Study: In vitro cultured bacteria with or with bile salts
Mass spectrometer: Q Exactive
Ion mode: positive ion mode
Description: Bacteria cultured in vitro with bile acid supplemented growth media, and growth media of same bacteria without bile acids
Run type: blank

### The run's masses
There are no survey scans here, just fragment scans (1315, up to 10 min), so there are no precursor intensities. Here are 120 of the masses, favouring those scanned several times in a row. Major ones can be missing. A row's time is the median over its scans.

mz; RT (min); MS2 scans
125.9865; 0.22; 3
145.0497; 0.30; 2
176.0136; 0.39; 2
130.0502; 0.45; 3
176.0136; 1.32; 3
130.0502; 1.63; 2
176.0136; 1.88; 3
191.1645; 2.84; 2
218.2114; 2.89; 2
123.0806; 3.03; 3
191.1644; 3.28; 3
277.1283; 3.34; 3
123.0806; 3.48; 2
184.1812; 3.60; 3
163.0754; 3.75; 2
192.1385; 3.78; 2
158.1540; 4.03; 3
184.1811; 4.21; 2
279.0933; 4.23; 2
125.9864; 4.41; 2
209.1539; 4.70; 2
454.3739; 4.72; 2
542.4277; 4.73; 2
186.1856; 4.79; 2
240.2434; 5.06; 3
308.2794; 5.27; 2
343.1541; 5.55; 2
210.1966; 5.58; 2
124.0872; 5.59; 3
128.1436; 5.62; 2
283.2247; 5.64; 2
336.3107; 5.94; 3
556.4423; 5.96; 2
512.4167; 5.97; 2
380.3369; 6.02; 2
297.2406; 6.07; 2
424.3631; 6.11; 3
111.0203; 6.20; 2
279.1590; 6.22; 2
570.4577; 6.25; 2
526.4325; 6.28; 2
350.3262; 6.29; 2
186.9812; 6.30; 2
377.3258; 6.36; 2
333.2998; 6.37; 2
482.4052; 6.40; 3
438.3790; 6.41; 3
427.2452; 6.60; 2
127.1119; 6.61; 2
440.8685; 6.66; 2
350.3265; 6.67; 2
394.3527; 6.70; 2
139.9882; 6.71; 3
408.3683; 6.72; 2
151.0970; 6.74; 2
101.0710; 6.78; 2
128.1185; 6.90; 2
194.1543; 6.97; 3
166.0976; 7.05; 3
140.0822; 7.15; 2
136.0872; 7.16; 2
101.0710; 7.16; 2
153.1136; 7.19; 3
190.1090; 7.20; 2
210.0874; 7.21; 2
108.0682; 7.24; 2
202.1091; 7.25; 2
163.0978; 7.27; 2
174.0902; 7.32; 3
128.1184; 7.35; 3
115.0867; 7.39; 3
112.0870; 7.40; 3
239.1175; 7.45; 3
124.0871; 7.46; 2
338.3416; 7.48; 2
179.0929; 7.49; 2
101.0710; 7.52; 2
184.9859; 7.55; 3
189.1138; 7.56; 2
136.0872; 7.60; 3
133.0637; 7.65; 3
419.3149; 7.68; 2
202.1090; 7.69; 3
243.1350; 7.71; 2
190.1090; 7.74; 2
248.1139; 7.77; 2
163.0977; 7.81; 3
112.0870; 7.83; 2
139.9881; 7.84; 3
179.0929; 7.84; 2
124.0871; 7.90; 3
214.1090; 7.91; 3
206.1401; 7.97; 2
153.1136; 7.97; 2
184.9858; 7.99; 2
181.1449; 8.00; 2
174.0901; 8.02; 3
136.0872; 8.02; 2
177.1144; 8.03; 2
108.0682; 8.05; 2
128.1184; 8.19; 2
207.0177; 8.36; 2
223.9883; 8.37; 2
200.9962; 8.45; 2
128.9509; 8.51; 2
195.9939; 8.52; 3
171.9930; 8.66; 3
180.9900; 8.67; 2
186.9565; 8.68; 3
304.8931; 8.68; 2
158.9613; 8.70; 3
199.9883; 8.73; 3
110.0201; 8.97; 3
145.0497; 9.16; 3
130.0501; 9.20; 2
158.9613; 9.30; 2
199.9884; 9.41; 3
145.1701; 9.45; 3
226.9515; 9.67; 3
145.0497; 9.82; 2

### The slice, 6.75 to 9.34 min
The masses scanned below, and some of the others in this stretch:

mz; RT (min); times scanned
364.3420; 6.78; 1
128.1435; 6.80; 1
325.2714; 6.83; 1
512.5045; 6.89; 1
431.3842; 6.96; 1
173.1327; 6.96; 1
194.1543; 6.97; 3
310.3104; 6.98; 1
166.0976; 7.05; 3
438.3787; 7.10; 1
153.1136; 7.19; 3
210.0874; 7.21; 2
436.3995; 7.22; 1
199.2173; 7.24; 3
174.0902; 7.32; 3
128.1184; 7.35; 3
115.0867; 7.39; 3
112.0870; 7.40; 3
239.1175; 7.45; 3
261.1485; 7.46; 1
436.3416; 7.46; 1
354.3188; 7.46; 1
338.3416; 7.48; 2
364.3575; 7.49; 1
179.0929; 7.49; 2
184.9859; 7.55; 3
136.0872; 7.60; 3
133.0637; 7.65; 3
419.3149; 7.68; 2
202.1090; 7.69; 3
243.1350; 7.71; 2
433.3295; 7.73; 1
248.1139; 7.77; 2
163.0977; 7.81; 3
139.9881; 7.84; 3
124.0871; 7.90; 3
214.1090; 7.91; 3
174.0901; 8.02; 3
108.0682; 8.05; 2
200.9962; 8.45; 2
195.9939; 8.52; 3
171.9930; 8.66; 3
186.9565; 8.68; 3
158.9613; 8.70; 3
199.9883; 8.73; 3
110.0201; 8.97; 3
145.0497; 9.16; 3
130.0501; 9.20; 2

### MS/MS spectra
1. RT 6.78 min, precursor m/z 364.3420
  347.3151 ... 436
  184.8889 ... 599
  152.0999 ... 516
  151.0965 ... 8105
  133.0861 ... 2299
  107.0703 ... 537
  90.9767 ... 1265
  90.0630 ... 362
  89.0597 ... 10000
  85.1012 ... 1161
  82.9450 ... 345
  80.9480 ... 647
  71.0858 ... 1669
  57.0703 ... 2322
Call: Tentatively 2-[2-(2-tetradecoxyethoxy)ethoxy]ethanol, CCCCCCCCCCCCCCOCCOCCOCCO or a related isomer (C20H42O4, [M+NH4]+). Estimated probability 0.58. Likely class: Organooxygen compounds.
Assigned peaks:
57.0703 = C4H9+
71.0858 = C5H11+
85.1012 = C6H13+
107.0703 = C4H11O3+
151.0965 = C6H15O4+
347.3151 = C20H43O4+ loss of NH3

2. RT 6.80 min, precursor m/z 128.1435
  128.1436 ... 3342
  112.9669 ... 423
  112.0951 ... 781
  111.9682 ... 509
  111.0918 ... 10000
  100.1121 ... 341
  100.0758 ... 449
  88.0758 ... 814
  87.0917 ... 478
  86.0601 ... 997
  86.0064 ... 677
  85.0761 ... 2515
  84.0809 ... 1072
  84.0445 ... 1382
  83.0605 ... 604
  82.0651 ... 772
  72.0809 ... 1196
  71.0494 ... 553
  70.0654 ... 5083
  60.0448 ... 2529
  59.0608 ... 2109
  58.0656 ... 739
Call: C8H18N+; most likely C8H17N as [M+H]+. No structure assigned. Some main peaks are unassigned, so the spectrum may be mixed.

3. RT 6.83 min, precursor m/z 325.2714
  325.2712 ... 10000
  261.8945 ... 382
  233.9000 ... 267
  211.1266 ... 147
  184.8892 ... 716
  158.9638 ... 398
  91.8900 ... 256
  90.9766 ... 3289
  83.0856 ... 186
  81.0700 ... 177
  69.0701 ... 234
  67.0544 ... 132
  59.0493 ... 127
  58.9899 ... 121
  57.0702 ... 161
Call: Small ions: 83.0856 C6H11+, 81.0700 C6H9+, 69.0701 C5H9+. No confident formula. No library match.

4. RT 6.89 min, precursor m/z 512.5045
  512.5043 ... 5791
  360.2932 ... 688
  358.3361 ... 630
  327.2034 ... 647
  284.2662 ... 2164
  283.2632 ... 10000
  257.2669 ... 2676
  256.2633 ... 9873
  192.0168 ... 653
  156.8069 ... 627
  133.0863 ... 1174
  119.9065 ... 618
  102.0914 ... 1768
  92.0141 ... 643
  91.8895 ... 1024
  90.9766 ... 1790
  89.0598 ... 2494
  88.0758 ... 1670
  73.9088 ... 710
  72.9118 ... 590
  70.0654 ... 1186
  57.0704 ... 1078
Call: Small ions: 133.0863 C6H13O3+, 102.0914 C5H12NO+, 89.0598 C4H9O2+, 88.0758 C4H10NO+, 70.0654 C4H8N+, 57.0704 C4H9+. Possible markers: 89.0598 (polyethylene glycol unit). No confident formula. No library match.

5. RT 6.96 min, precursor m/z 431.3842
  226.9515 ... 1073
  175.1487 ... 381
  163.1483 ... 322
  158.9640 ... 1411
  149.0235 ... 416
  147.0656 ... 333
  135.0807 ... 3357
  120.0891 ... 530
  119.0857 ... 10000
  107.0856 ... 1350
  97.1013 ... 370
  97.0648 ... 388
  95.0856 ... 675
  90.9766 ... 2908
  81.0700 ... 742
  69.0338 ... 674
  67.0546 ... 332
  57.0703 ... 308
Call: Candidate ion formulas, none certain: C24H51N2O4+ 0.51. Assuming C24H51N2O4+: fragment formulas: 135.0807 C9H11O+, 119.0857 C9H11+, 107.0856 C8H11+, 95.0856 C7H11+, 81.0700 C6H9+, 69.0338 C4H5O+. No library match.

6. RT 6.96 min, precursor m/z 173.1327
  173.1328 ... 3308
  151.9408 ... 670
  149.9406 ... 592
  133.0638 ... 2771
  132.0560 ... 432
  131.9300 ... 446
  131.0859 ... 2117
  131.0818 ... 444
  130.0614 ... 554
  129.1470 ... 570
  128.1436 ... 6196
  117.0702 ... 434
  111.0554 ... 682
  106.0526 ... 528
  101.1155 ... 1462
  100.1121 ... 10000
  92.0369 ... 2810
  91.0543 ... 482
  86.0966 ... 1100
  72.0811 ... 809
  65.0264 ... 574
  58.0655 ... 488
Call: Precursor loses C3H6 to 131.0859. Small ions: 131.0859 C10H11+. No confident formula. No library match.

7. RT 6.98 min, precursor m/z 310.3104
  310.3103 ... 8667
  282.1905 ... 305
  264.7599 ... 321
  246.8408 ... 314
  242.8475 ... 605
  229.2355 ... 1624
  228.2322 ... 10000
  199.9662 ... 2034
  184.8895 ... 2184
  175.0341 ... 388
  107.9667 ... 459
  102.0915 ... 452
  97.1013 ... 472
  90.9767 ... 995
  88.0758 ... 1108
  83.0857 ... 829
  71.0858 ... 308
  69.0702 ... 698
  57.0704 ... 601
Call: Tentatively N-cyclohexyltetradecanamide, CCCCCCCCCCCCCC(=O)NC1CCCCC1 or a related isomer (C20H39NO, [M+H]+). Estimated probability 0.59.
Assigned peaks:
57.0704 = C4H9+
69.0702 = C5H9+
83.0857 = C6H11+
88.0758 = C4H10NO+
97.1013 = C7H13+
102.0915 = C5H12NO+
228.2322 = C14H30NO+ loss of C6H10
310.3103 = C20H40NO+ precursor

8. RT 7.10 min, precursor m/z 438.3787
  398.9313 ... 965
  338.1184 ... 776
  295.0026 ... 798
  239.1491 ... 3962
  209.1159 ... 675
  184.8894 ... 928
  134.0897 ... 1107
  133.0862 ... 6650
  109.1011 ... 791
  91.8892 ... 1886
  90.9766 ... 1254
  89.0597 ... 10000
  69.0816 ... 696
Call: Small ions: 133.0862 C6H13O3+, 109.1011 C8H13+, 89.0597 C4H9O2+. Possible markers: 133.0862 (polyethylene glycol unit), 89.0597 (polyethylene glycol unit). No confident formula. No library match.

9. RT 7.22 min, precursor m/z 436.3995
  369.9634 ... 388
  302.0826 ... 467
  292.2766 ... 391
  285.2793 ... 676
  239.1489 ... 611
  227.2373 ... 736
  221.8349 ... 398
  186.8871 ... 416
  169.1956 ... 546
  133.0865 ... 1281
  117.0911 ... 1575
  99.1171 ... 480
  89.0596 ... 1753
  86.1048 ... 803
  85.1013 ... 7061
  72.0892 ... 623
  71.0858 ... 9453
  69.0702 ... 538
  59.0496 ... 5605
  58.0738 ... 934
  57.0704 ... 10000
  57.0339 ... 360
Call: Tentatively CCCCCCCCCCCCOCC(C)OCC(C)OCC(C)OCC(C)O or a related isomer (C24H50O5, [M+NH4]+). Estimated probability 0.56. Likely class: Organooxygen compounds.
Assigned peaks:
57.0704 = C4H9+
59.0496 = C3H7O+
69.0702 = C5H9+
71.0858 = C5H11+
85.1013 = C6H13+
99.1171 = C7H15+
117.0911 = C6H13O2+
169.1956 = C12H25+
227.2373 = C15H31O+

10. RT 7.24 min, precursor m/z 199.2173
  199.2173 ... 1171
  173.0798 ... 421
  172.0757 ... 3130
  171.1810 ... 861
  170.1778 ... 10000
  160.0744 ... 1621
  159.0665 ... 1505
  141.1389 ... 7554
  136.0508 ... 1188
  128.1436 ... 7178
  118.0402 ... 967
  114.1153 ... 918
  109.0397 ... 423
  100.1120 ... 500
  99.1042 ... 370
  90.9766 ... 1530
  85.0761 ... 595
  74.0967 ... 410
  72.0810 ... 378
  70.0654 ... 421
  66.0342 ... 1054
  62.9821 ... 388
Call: Small ions: 141.1389 C8H17N2+, 128.1436 C8H18N+, 85.0761 C4H9N2+. Candidate ion formulas, none certain: C12H27N2+ 0.35. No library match.

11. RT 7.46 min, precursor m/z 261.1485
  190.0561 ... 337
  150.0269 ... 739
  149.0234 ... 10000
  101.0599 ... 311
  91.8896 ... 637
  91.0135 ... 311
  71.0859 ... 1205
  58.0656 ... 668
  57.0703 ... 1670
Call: [M+H-H2O]+ of C16H22O4; best candidate, uncertain: MEHP, CCCCC(CC)COC(=O)c1ccccc1C(=O)O. Estimated probability 0.64. Likely class: Benzene and substituted derivatives.
Assigned peaks:
57.0703 = C4H9+
71.0859 = C5H11+
149.0234 = C8H5O3+
Structure candidates for C16H22O4 [M+H-H2O]+, most likely first:
MEHP, CCCCC(CC)COC(=O)c1ccccc1C(=O)O, p=0.64
Octyl hydrogen phthalate, CCCCCCCCOC(=O)c1ccccc1C(=O)O, p=0.09
none of these, p=0.27

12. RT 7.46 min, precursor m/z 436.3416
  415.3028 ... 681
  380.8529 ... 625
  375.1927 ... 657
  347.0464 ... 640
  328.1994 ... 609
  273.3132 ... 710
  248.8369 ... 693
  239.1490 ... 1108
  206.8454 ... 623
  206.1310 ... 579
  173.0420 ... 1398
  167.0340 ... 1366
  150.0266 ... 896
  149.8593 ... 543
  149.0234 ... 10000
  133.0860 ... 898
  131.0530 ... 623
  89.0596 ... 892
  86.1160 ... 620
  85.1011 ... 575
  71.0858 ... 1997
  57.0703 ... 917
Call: Tentative composition C26H46NO4+. Estimated probability 0.86. Likely class: Benzene and substituted derivatives.
Assigned peaks:
57.0703 = C4H9+
71.0858 = C5H11+
85.1011 = C6H13+
149.0234 = C8H5O3+
167.0340 = C8H7O4+

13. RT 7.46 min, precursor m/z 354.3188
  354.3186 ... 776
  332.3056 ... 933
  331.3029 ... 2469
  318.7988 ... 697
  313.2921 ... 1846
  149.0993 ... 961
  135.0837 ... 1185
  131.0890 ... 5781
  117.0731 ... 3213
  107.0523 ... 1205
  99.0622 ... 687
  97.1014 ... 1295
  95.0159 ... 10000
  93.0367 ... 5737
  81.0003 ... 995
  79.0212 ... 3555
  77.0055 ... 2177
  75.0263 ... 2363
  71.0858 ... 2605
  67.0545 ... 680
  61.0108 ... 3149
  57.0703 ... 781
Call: Small ions: 97.1014 C7H13+, 71.0858 C5H11+, 67.0545 C5H7+, 57.0703 C4H9+. No confident formula. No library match.

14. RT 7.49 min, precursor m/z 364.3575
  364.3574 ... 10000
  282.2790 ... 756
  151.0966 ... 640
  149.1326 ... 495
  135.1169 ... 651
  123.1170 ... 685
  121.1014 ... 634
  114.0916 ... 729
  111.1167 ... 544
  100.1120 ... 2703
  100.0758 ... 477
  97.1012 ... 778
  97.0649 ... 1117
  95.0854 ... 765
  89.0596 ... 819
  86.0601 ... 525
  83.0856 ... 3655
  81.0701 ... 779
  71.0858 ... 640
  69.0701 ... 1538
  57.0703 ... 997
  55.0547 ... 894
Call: C24H46NO+; most likely C24H45NO as [M+H]+. No structure assigned. Estimated probability 0.70.
Assigned peaks:
55.0547 = C4H7+
57.0703 = C4H9+
69.0701 = C5H9+
71.0858 = C5H11+
81.0701 = C6H9+
83.0856 = C6H11+
86.0601 = C4H8NO+
95.0854 = C7H11+
97.0649 = C6H9O+
97.1012 = C7H13+
100.0758 = C5H10NO+
100.1120 = C6H14N+
111.1167 = C8H15+
114.0916 = C6H12NO+
121.1014 = C9H13+
123.1170 = C9H15+
135.1169 = C10H15+
149.1326 = C11H17+
282.2790 = C18H36NO+ loss of C6H10
364.3574 = C24H46NO+ precursor

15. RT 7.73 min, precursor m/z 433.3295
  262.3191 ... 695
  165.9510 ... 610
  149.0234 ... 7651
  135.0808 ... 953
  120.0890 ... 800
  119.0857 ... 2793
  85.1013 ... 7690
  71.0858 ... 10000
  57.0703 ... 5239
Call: C27H45O4+; most likely C27H44O4 as [M+H]+. No structure assigned. Estimated probability 0.91. Likely class: Benzene and substituted derivatives.
Assigned peaks:
57.0703 = C4H9+
71.0858 = C5H11+
85.1013 = C6H13+
119.0857 = C9H11+
135.0808 = C9H11O+
149.0234 = C8H5O3+
Structure candidates for C27H44O4 [M+H]+, most likely first:
CC(C)CCCCCCCOC(=O)c1ccccc1C(=O)OCCCCCCC(C)C, p=0.14
2-O-decyl 1-O-nonyl benzene-1,2-dicarboxylate, CCCCCCCCCCOC(=O)c1ccccc1C(=O)OCCCCCCCCC, p=0.09
none of these, p=0.77

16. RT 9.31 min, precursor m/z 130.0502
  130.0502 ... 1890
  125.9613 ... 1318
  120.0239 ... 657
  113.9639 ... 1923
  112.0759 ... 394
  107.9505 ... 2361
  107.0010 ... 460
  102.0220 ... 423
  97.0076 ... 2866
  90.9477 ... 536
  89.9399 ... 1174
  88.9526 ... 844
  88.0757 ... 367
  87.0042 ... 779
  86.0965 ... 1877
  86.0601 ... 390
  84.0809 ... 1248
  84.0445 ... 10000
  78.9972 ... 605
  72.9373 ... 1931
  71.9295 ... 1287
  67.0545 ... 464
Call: C5H8NO3+; most likely C5H7NO3 as [M+H]+. No structure assigned. Some main peaks are unassigned, so the spectrum may be mixed.

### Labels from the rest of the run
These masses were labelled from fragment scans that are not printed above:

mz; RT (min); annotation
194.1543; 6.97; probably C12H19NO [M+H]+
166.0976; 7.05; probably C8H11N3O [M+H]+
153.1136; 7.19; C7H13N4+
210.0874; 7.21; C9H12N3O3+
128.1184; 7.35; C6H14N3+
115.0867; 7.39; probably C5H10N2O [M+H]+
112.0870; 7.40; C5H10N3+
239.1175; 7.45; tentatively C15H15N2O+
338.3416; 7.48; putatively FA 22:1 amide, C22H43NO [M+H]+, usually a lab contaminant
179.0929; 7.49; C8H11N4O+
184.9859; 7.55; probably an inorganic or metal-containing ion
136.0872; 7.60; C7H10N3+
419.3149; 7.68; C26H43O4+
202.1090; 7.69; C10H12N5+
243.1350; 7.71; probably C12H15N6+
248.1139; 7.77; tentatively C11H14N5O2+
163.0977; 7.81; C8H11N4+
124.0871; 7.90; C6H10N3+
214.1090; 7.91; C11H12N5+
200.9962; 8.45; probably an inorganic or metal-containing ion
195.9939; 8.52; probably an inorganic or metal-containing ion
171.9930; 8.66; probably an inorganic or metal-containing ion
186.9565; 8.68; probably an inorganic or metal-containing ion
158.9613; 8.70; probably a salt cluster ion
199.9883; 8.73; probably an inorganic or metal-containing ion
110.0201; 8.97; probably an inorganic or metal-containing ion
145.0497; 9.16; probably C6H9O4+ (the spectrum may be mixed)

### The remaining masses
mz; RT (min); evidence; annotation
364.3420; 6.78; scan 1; tentatively 2-[2-(2-tetradecoxyethoxy)ethoxy]ethanol or an isomer, C20H42O4 [M+NH4]+, usually a lab contaminant
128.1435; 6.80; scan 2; probably C8H17N [M+H]+ (the spectrum may be mixed)
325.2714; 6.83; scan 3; unlabelled
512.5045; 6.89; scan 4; unlabelled
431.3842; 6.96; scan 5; unlabelled
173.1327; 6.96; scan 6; unlabelled
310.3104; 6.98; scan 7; tentatively N-cyclohexyltetradecanamide or an isomer, C20H39NO [M+H]+, usually a lab contaminant
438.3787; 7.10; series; likely an ethoxylated polymer, in a series 44.026 Da apart in neutral mass
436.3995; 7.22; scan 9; tentatively CCCCCCCCCCCCOCC(C)OCC(C)OCC(C)OCC(C)O or an isomer, C24H50O5 [M+NH4]+, usually a lab contaminant
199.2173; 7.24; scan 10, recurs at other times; unlabelled (perhaps background, or a peak's tail)
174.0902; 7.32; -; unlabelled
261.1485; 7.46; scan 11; tentatively MEHP, C16H22O4 [M+H-H2O]+, usually a lab contaminant
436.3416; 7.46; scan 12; tentatively C26H46NO4+
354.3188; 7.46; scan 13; unlabelled
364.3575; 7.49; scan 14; probably C24H45NO [M+H]+
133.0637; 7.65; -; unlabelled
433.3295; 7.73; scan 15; probably C27H44O4 [M+H]+
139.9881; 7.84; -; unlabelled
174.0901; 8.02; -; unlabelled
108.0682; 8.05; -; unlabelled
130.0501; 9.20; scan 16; probably C5H7NO3 [M+H]+ (the spectrum may be mixed)